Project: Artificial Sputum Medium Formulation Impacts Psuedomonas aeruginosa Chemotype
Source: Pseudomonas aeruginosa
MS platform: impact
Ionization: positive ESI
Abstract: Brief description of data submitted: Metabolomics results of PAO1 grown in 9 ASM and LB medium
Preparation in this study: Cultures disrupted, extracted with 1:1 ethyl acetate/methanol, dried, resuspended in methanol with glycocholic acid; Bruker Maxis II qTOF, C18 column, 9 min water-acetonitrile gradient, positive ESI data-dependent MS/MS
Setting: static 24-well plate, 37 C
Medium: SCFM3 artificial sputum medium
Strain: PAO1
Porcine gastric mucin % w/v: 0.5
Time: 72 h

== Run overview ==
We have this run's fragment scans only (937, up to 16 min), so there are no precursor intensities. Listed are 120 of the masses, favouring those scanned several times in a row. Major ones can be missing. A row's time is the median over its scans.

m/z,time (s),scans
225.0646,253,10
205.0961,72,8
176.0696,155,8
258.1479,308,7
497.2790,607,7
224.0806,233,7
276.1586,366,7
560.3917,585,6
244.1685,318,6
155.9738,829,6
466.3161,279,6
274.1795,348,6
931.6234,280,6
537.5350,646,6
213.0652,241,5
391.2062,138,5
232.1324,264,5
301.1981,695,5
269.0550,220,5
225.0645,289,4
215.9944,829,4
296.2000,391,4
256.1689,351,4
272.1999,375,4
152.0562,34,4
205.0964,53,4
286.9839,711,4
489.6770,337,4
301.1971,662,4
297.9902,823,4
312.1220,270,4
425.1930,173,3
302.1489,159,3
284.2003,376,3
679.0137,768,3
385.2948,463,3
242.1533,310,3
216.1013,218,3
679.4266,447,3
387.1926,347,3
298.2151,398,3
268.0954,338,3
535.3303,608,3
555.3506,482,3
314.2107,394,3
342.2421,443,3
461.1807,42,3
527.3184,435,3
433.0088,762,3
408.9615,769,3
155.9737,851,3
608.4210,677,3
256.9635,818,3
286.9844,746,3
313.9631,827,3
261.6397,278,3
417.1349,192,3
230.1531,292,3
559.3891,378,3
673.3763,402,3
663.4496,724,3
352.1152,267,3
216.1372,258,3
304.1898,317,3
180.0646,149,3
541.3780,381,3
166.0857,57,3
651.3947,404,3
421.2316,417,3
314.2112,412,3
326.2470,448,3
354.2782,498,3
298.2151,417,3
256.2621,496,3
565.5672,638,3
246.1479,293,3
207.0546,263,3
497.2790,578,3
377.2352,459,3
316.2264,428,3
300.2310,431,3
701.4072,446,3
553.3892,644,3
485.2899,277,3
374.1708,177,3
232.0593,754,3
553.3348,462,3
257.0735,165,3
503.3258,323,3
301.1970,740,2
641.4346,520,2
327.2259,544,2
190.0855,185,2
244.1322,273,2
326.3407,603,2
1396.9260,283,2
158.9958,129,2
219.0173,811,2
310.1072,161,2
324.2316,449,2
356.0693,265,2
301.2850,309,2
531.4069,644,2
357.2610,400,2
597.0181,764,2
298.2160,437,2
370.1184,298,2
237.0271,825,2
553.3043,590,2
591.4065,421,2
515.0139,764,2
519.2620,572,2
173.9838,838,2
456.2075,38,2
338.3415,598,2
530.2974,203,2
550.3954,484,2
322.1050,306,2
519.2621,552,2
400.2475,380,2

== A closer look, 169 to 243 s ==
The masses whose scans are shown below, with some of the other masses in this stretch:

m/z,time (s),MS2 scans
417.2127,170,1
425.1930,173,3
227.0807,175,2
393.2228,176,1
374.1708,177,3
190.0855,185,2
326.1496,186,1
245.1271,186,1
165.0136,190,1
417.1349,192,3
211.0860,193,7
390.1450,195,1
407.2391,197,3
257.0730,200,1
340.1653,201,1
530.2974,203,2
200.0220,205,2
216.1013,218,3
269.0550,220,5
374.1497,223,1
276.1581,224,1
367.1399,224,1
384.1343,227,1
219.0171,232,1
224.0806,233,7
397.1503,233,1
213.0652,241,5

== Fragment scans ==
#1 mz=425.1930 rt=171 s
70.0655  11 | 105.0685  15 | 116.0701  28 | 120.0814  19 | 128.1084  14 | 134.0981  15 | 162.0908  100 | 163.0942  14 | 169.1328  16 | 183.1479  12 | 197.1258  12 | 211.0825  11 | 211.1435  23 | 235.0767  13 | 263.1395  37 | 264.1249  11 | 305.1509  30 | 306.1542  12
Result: Best ion formula, uncertain: C20H29N2O8+. This scan alone may not settle the call.
Assigned peaks:
- 264.1249 C17H16N2O+•
- 263.1395 C14H19N2O3+ (C6H10O5 lost)
- 211.1435 C11H19N2O2+
- 211.0825 C10H13NO4+•
- 183.1479 C10H19N2O+
- 169.1328 C9H17N2O+
- 162.0908 C10H12NO+
- 120.0814 C8H10N+
- 116.0701 C5H10NO2+
- 105.0685 C8H9+
- 70.0655 C4H8N+

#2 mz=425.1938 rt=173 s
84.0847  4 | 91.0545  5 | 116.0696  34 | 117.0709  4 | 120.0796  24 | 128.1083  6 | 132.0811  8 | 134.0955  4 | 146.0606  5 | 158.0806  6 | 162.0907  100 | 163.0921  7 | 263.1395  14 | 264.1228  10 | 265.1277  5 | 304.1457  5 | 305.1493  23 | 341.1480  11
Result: By mass alone: 132.0811 C9H10N+, 116.0696 C5H10NO2+. No confident formula. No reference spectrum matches.

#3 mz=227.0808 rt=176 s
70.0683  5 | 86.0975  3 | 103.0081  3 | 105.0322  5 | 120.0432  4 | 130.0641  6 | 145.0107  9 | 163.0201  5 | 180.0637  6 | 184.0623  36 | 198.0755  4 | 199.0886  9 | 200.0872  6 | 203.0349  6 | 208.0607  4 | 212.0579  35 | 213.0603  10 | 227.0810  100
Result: Likely formula C13H10N2O2 ([M+H]+, ion C13H11N2O2+).
Assigned peaks:
- 227.0810 C13H11N2O2+ (precursor)
- 212.0579 C12H8N2O2+•
- 184.0623 C11H8N2O+•
- 130.0641 C9H8N+ (C4H3NO2 lost)
- 120.0432 C7H6NO+ (C6H5NO lost)
- 105.0322 C7H5O+ (C6H6N2O lost)
Candidates for C13H10N2O2 [M+H]+, with the chance of each:
- C[n+]1c2cc(O)ccc2nc2c([O-])cccc21 (in silico), p=12%
- none of these, p=88%

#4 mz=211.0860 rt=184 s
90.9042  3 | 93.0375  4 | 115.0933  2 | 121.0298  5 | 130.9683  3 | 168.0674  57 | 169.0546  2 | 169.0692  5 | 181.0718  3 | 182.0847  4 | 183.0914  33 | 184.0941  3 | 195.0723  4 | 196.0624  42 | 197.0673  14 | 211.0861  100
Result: Likely formula C13H10N2O ([M+H]+, ion C13H11N2O+). This scan alone may not settle the call.
Assigned peaks:
- 211.0861 C13H11N2O+ (precursor)
- 196.0624 C12H8N2O+•
- 183.0914 C12H11N2+ (CO lost)
- 168.0674 C11H8N2+•
Candidates, with the chance of each:
- Pyocyanin, C[n+]1c2ccccc2nc2c([O-])cccc21 as [M+H]+, p=25%
- C[n+]1c2ccccc2nc2cc(O)ccc21 as [M]+, p=6%
- none of these, p=69%

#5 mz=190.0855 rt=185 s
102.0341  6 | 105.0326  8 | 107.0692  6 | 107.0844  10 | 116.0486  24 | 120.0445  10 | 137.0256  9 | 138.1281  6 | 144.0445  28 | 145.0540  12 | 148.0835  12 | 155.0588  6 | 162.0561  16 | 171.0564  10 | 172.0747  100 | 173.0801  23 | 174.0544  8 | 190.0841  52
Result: Likely formula C11H11NO2 ([M+H]+, ion C11H12NO2+).
Assigned peaks:
- 190.0841 C11H12NO2+ (precursor)
- 174.0544 C10H8NO2+ (CH4 lost)
- 172.0747 C11H10NO+ (H2O lost)
- 144.0445 C9H6NO+ (C2H6O lost)
- 120.0445 C7H6NO+ (C4H6O lost)
- 116.0486 C8H6N+ (C3H6O2 lost)
- 107.0844 C8H11+ (C3HNO2 lost)
- 105.0326 C7H5O+ (C4H7NO lost)
- 102.0341 C7H4N+ (C4H8O2 lost)
Candidates for C11H11NO2 [M+H]+, with the chance of each:
- 2-(1-hydroxyethyl)-1H-quinolin-4-one, CC(O)c1cc(=O)c2ccccc2[nH]1, p=6%
- Indole-3-propionic acid, O=C(O)CCc1c[nH]c2ccccc12, p=4%
- none of these, p=90%

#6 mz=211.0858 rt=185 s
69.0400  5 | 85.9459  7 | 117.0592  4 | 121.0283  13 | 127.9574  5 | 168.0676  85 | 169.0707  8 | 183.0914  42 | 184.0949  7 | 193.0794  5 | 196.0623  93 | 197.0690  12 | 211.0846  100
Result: Likely Pyocyanin, C[n+]1c2ccccc2nc2c([O-])cccc21 (C13H10N2O, [M+H]+).
Assigned peaks:
- 211.0846 C13H11N2O+ (precursor)
- 197.0690 C12H9N2O+ (CH2 lost)
- 196.0623 C12H8N2O+•
- 183.0914 C12H11N2+ (CO lost)
- 168.0676 C11H8N2+•
Candidates for C13H10N2O [M+H]+, with the chance of each:
- Pyocyanin, C[n+]1c2ccccc2nc2c([O-])cccc21, p=88%
- none of these, p=12%

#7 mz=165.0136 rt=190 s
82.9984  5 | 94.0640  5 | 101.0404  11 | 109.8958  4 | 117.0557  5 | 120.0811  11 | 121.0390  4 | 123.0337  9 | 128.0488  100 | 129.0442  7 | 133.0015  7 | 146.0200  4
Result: No confident formula. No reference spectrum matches.

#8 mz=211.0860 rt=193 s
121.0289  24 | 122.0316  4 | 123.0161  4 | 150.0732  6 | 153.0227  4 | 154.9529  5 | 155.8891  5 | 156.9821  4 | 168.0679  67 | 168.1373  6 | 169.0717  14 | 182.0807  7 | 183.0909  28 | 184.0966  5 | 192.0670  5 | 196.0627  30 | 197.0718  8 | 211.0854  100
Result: Likely formula C13H10N2O ([M+H]+, ion C13H11N2O+). This scan alone may not settle the call.
Assigned peaks:
- 211.0854 C13H11N2O+ (precursor)
- 196.0627 C12H8N2O+•
- 183.0909 C12H11N2+ (CO lost)
- 168.0679 C11H8N2+•
Candidates, with the chance of each:
- Pyocyanin, C[n+]1c2ccccc2nc2c([O-])cccc21 as [M+H]+, p=25%
- C[n+]1c2ccccc2nc2cc(O)ccc21 as [M]+, p=6%
- none of these, p=69%

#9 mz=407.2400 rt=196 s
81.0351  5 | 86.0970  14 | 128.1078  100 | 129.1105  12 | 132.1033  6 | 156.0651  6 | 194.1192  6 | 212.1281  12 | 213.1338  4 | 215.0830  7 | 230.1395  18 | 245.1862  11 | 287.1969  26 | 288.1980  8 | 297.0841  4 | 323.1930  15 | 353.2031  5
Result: Best ion formula, uncertain: C18H35N2O8+. This scan alone may not settle the call.

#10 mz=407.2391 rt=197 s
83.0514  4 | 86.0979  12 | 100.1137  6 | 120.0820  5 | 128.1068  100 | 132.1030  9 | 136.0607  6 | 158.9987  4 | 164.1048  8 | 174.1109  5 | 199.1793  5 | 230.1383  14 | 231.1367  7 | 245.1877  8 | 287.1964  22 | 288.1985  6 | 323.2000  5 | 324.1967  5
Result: Likely formula C18H34N2O8 ([M+H]+, ion C18H35N2O8+). This scan alone may not settle the call.
Assigned peaks:
- 287.1964 C14H27N2O4+ (C4H8O4 lost)
- 245.1877 C17H25O+
- 231.1367 C15H19O2+
- 230.1383 C11H20NO4+ (C7H15NO4 lost)
- 199.1793 C11H23N2O+
- 174.1109 C8H16NO3+
- 136.0607 C4H10NO4+
- 128.1068 C7H14NO+

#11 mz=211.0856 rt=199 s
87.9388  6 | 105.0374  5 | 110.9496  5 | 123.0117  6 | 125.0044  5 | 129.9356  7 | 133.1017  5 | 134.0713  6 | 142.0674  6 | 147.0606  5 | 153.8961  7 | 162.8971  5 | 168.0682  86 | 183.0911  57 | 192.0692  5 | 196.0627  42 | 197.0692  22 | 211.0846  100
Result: Likely formula C13H10N2O ([M+H]+, ion C13H11N2O+). This scan alone may not settle the call.
Assigned peaks:
- 211.0846 C13H11N2O+ (precursor)
- 197.0692 C12H9N2O+ (CH2 lost)
- 196.0627 C12H8N2O+•
- 183.0911 C12H11N2+ (CO lost)
- 168.0682 C11H8N2+•
Candidates for C13H10N2O [M+H]+, with the chance of each:
- Pyocyanin, C[n+]1c2ccccc2nc2c([O-])cccc21, p=35%
- none of these, p=65%

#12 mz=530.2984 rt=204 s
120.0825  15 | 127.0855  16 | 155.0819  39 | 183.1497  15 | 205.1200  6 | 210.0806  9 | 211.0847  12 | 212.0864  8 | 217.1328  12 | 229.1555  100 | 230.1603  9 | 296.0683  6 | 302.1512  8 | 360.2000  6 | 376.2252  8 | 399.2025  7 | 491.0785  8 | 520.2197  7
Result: [M+H]+ of C27H39N5O6; a weak lead is CCC(C)C(NC(=O)C1CCCN1C(=O)CNC(=O)C1CCCN1C(=O)C(N)Cc1ccccc1)C(=O)O or something close to it. Likely class: Polypeptides. This scan alone may not settle the call.
Assigned peaks:
- 376.2252 C25H30NO2+ (C2H10N4O4 lost)
- 360.2000 C18H26N5O3+ (C9H14O3 lost)
- 229.1555 C14H19N3+•
- 217.1328 C13H17N2O+
- 212.0864 C5H14N3O6+
- 211.0847 C13H11N2O+
- 183.1497 C10H19N2O+
- 155.0819 C7H11N2O2+
- 127.0855 C6H11N2O+
Candidates for C27H39N5O6 [M+H]+, with the chance of each:
- CCC(C)C(NC(=O)C1CCCN1C(=O)CNC(=O)C1CCCN1C(=O)C(N)Cc1ccccc1)C(=O)O, p=29%
- CC(C)CC(NC(=O)C1CCCN1C(=O)CNC(=O)C1CCCN1C(=O)C(N)Cc1ccccc1)C(=O)O (in silico), p=7%
- CCC(C)C(NC(=O)C1CCCN1C(=O)C(Cc1ccccc1)NC(=O)C1CCCN1C(=O)CN)C(=O)O, p=3%
- none of these, p=61%

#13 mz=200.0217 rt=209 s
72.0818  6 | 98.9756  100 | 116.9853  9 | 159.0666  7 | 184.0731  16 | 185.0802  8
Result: Likely calcium adduct ion: CaC6H10NO4+.

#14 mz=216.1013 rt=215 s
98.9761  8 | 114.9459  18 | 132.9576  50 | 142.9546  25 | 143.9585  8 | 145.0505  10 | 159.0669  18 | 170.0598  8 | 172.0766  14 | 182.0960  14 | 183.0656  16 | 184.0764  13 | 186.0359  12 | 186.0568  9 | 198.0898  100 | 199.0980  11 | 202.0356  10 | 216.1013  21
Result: Ion formula C13H14NO2+; adduct and structure open. This scan alone may not settle the call.

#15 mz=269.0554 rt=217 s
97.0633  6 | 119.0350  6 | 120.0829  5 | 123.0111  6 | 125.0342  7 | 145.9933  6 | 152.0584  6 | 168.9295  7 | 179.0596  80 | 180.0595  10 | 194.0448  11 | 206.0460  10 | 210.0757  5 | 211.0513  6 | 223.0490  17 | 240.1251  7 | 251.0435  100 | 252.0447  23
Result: Likely Phenazine-1,6-dicarboxylic acid, O=C(O)c1cccc2nc3c(C(=O)O)cccc3nc12 (C14H8N2O4, [M+H]+). Likely class: Diazanaphthalenes.
Assigned peaks:
- 223.0490 C13H7N2O2+ (CH2O2 lost)
- 179.0596 C12H7N2+ (C2H2O4 lost)
Candidates for C14H8N2O4 [M+H]+, with the chance of each:
- Phenazine-1,6-dicarboxylic acid, O=C(O)c1cccc2nc3c(C(=O)O)cccc3nc12, p=75%
- none of these, p=25%

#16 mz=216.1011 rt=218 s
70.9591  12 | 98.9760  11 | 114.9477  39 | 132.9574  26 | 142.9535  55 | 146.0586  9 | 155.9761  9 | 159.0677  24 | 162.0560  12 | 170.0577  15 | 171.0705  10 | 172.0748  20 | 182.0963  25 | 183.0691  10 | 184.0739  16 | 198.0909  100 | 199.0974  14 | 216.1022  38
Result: Likely formula C13H13NO2 ([M+H]+, ion C13H14NO2+).

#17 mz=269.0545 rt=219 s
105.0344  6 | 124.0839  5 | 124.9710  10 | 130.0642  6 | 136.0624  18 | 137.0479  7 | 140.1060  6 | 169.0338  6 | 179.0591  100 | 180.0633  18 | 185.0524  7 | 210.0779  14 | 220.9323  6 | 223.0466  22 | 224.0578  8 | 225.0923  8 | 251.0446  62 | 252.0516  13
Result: [M+H]+ of C14H8N2O4; a weak lead is Phenazine-1,6-dicarboxylic acid, O=C(O)c1cccc2nc3c(C(=O)O)cccc3nc12 or something close to it. This scan alone may not settle the call.
Assigned peaks:
- 252.0516 C14H8N2O3+•
- 179.0591 C12H7N2+ (C2H2O4 lost)
Candidates for C14H8N2O4 [M+H]+, with the chance of each:
- Phenazine-1,6-dicarboxylic acid, O=C(O)c1cccc2nc3c(C(=O)O)cccc3nc12, p=18%
- phenazine-1,4-dicarboxylic acid, O=C(O)c1ccc(C(=O)O)c2nc3ccccc3nc12, p=4%
- phenazine-1,8-dicarboxylic acid, O=C(O)c1ccc2nc3cccc(C(=O)O)c3nc2c1, p=4%
- phenazine-1,9-dicarboxylic acid, O=C(O)c1cccc2nc3cccc(C(=O)O)c3nc12, p=3%
- none of these, p=71%

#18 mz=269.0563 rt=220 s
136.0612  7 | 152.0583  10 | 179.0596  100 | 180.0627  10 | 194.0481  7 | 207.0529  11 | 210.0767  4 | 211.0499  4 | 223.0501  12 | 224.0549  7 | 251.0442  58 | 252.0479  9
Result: Likely Phenazine-1,6-dicarboxylic acid, O=C(O)c1cccc2nc3c(C(=O)O)cccc3nc12 (C14H8N2O4, [M+H]+). Likely class: Diazanaphthalenes.
Assigned peaks:
- 223.0501 C13H7N2O2+ (CH2O2 lost)
- 211.0499 C12H7N2O2+ (C2H2O2 lost)
- 179.0596 C12H7N2+ (C2H2O4 lost)
Candidates for C14H8N2O4 [M+H]+, with the chance of each:
- Phenazine-1,6-dicarboxylic acid, O=C(O)c1cccc2nc3c(C(=O)O)cccc3nc12, p=77%
- none of these, p=23%

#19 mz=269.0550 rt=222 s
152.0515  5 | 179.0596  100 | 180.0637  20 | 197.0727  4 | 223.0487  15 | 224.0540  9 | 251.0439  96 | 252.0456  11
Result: Likely Phenazine-1,6-dicarboxylic acid, O=C(O)c1cccc2nc3c(C(=O)O)cccc3nc12 (C14H8N2O4, [M+H]+).
Assigned peaks:
- 223.0487 C13H7N2O2+ (CH2O2 lost)
- 179.0596 C12H7N2+ (C2H2O4 lost)
Candidates for C14H8N2O4 [M+H]+, with the chance of each:
- Phenazine-1,6-dicarboxylic acid, O=C(O)c1cccc2nc3c(C(=O)O)cccc3nc12, p=78%
- none of these, p=22%

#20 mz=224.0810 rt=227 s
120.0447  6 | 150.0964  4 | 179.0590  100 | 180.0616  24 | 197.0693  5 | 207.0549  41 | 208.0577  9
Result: Likely phenazine-1-carboxamide, NC(=O)c1cccc2nc3ccccc3nc12 (C13H9N3O, [M+H]+). Likely class: Diazanaphthalenes. This scan alone may not settle the call.
Assigned peaks:
- 207.0549 C13H7N2O+ (NH3 lost)
- 197.0693 C12H9N2O+ (HCN lost)
- 179.0590 C12H7N2+ (CH3NO lost)
- 120.0447 C7H6NO+ (C6H4N2 lost)
Candidates for C13H9N3O [M+H]+, with the chance of each:
- phenazine-1-carboxamide, NC(=O)c1cccc2nc3ccccc3nc12, p=88%
- none of these, p=12%

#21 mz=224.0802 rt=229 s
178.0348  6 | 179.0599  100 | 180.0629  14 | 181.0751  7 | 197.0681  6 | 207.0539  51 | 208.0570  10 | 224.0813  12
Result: Likely phenazine-1-carboxamide, NC(=O)c1cccc2nc3ccccc3nc12 (C13H9N3O, [M+H]+). Likely class: Diazanaphthalenes. This scan alone may not settle the call.
Assigned peaks:
- 224.0813 C13H10N3O+ (precursor)
- 207.0539 C13H7N2O+ (NH3 lost)
- 181.0751 C12H9N2+ (HNCO lost)
- 179.0599 C12H7N2+ (CH3NO lost)
Candidates for C13H9N3O [M+H]+, with the chance of each:
- phenazine-1-carboxamide, NC(=O)c1cccc2nc3ccccc3nc12, p=73%
- none of these, p=27%

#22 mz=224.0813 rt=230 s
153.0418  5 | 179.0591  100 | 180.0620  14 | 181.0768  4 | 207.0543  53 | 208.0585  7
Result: Likely phenazine-1-carboxamide, NC(=O)c1cccc2nc3ccccc3nc12 (C13H9N3O, [M+H]+). This scan alone may not settle the call.
Assigned peaks:
- 207.0543 C13H7N2O+ (NH3 lost)
- 179.0591 C12H7N2+ (CH3NO lost)
Candidates for C13H9N3O [M+H]+, with the chance of each:
- phenazine-1-carboxamide, NC(=O)c1cccc2nc3ccccc3nc12, p=73%
- none of these, p=27%

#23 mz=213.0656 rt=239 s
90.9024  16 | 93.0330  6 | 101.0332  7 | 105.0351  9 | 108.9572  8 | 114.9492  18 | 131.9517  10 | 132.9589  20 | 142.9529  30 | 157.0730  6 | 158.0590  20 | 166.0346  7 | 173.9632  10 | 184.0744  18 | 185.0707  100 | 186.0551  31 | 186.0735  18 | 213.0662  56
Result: Tentatively 2-Amino-3H-phenoxazin-3-one, Nc1cc2nc3ccccc3oc-2cc1=O (C12H8N2O2, [M+H]+).
Assigned peaks:
- 213.0662 C12H9N2O2+ (precursor)
- 186.0551 C11H8NO2+ (HCN lost)
- 185.0707 C11H9N2O+ (CO lost)
- 158.0590 C10H8NO+ (C2HNO lost)
- 93.0330 C6H5O+ (C6H4N2O lost)
Candidates for C12H8N2O2 [M+H]+, with the chance of each:
- 2-Amino-3H-phenoxazin-3-one, Nc1cc2nc3ccccc3oc-2cc1=O, p=58%
- 6-aminophenoxazin-3-one, Nc1cccc2nc3ccc(=O)cc-3oc12, p=5%
- none of these, p=37%

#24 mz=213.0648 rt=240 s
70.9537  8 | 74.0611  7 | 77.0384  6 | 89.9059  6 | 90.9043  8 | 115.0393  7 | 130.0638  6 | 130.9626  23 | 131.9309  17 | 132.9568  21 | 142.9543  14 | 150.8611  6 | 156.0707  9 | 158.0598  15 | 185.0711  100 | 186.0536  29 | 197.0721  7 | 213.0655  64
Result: Tentatively 2-Amino-3H-phenoxazin-3-one, Nc1cc2nc3ccccc3oc-2cc1=O (C12H8N2O2, [M+H]+). Likely class: Benzoxazines.
Assigned peaks:
- 213.0655 C12H9N2O2+ (precursor)
- 186.0536 C11H8NO2+ (HCN lost)
- 185.0711 C11H9N2O+ (CO lost)
- 158.0598 C10H8NO+ (C2HNO lost)
- 130.0638 C9H8N+ (C3HNO2 lost)
- 77.0384 C6H5+ (C6H4N2O2 lost)
Candidates for C12H8N2O2 [M+H]+, with the chance of each:
- 2-Amino-3H-phenoxazin-3-one, Nc1cc2nc3ccccc3oc-2cc1=O, p=58%
- 6-aminophenoxazin-3-one, Nc1cccc2nc3ccc(=O)cc-3oc12, p=4%
- none of these, p=38%

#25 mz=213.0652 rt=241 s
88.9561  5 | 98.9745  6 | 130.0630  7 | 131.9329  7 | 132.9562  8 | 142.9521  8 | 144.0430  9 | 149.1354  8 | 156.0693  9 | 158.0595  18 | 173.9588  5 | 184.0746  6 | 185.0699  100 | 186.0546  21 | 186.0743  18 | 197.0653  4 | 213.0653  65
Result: Tentatively 2-Amino-3H-phenoxazin-3-one, Nc1cc2nc3ccccc3oc-2cc1=O (C12H8N2O2, [M+H]+).
Assigned peaks:
- 213.0653 C12H9N2O2+ (precursor)
- 186.0546 C11H8NO2+ (HCN lost)
- 185.0699 C11H9N2O+ (CO lost)
- 158.0595 C10H8NO+ (C2HNO lost)
- 144.0430 C9H6NO+ (C3H3NO lost)
Candidates for C12H8N2O2 [M+H]+, with the chance of each:
- 2-Amino-3H-phenoxazin-3-one, Nc1cc2nc3ccccc3oc-2cc1=O, p=63%
- 6-aminophenoxazin-3-one, Nc1cccc2nc3ccc(=O)cc-3oc12, p=8%
- 1,10-Phenanthroline-4,7-diol, O=c1cc[nH]c2c1ccc1c(=O)cc[nH]c12, p=5%
- none of these, p=24%

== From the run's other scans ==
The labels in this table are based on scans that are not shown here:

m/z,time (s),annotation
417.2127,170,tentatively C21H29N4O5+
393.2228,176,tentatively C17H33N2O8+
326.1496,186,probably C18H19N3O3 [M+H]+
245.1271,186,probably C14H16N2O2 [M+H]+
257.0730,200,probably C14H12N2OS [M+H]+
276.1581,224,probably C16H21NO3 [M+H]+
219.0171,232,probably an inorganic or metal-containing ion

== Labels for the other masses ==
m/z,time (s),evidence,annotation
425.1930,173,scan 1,tentatively C20H29N2O8+
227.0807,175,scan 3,probably C13H10N2O2 [M+H]+
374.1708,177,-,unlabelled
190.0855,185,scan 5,probably C11H11NO2 [M+H]+
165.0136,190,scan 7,unlabelled
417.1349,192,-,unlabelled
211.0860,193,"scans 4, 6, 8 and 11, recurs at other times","likely Pyocyanin, C13H10N2O [M+H]+ (perhaps background, or a peak's tail)"
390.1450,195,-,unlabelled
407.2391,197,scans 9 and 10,probably C18H34N2O8 [M+H]+
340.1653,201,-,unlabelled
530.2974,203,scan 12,"tentatively CCC(C)C(NC(=O)C1CCCN1C(=O)CNC(=O)C1CCCN1C(=O)C(N)Cc1ccccc1)C(=O)O or an isomer, C27H39N5O6 [M+H]+"
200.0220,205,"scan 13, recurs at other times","probably a calcium adduct ion (perhaps background, or a peak's tail)"
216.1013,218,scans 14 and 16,probably C13H13NO2 [M+H]+
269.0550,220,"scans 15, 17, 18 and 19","likely Phenazine-1,6-dicarboxylic acid, C14H8N2O4 [M+H]+"
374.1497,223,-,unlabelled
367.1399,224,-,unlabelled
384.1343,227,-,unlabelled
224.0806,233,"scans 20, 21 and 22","likely phenazine-1-carboxamide, C13H9N3O [M+H]+"
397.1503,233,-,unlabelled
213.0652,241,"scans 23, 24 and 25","tentatively 2-Amino-3H-phenoxazin-3-one, C12H8N2O2 [M+H]+"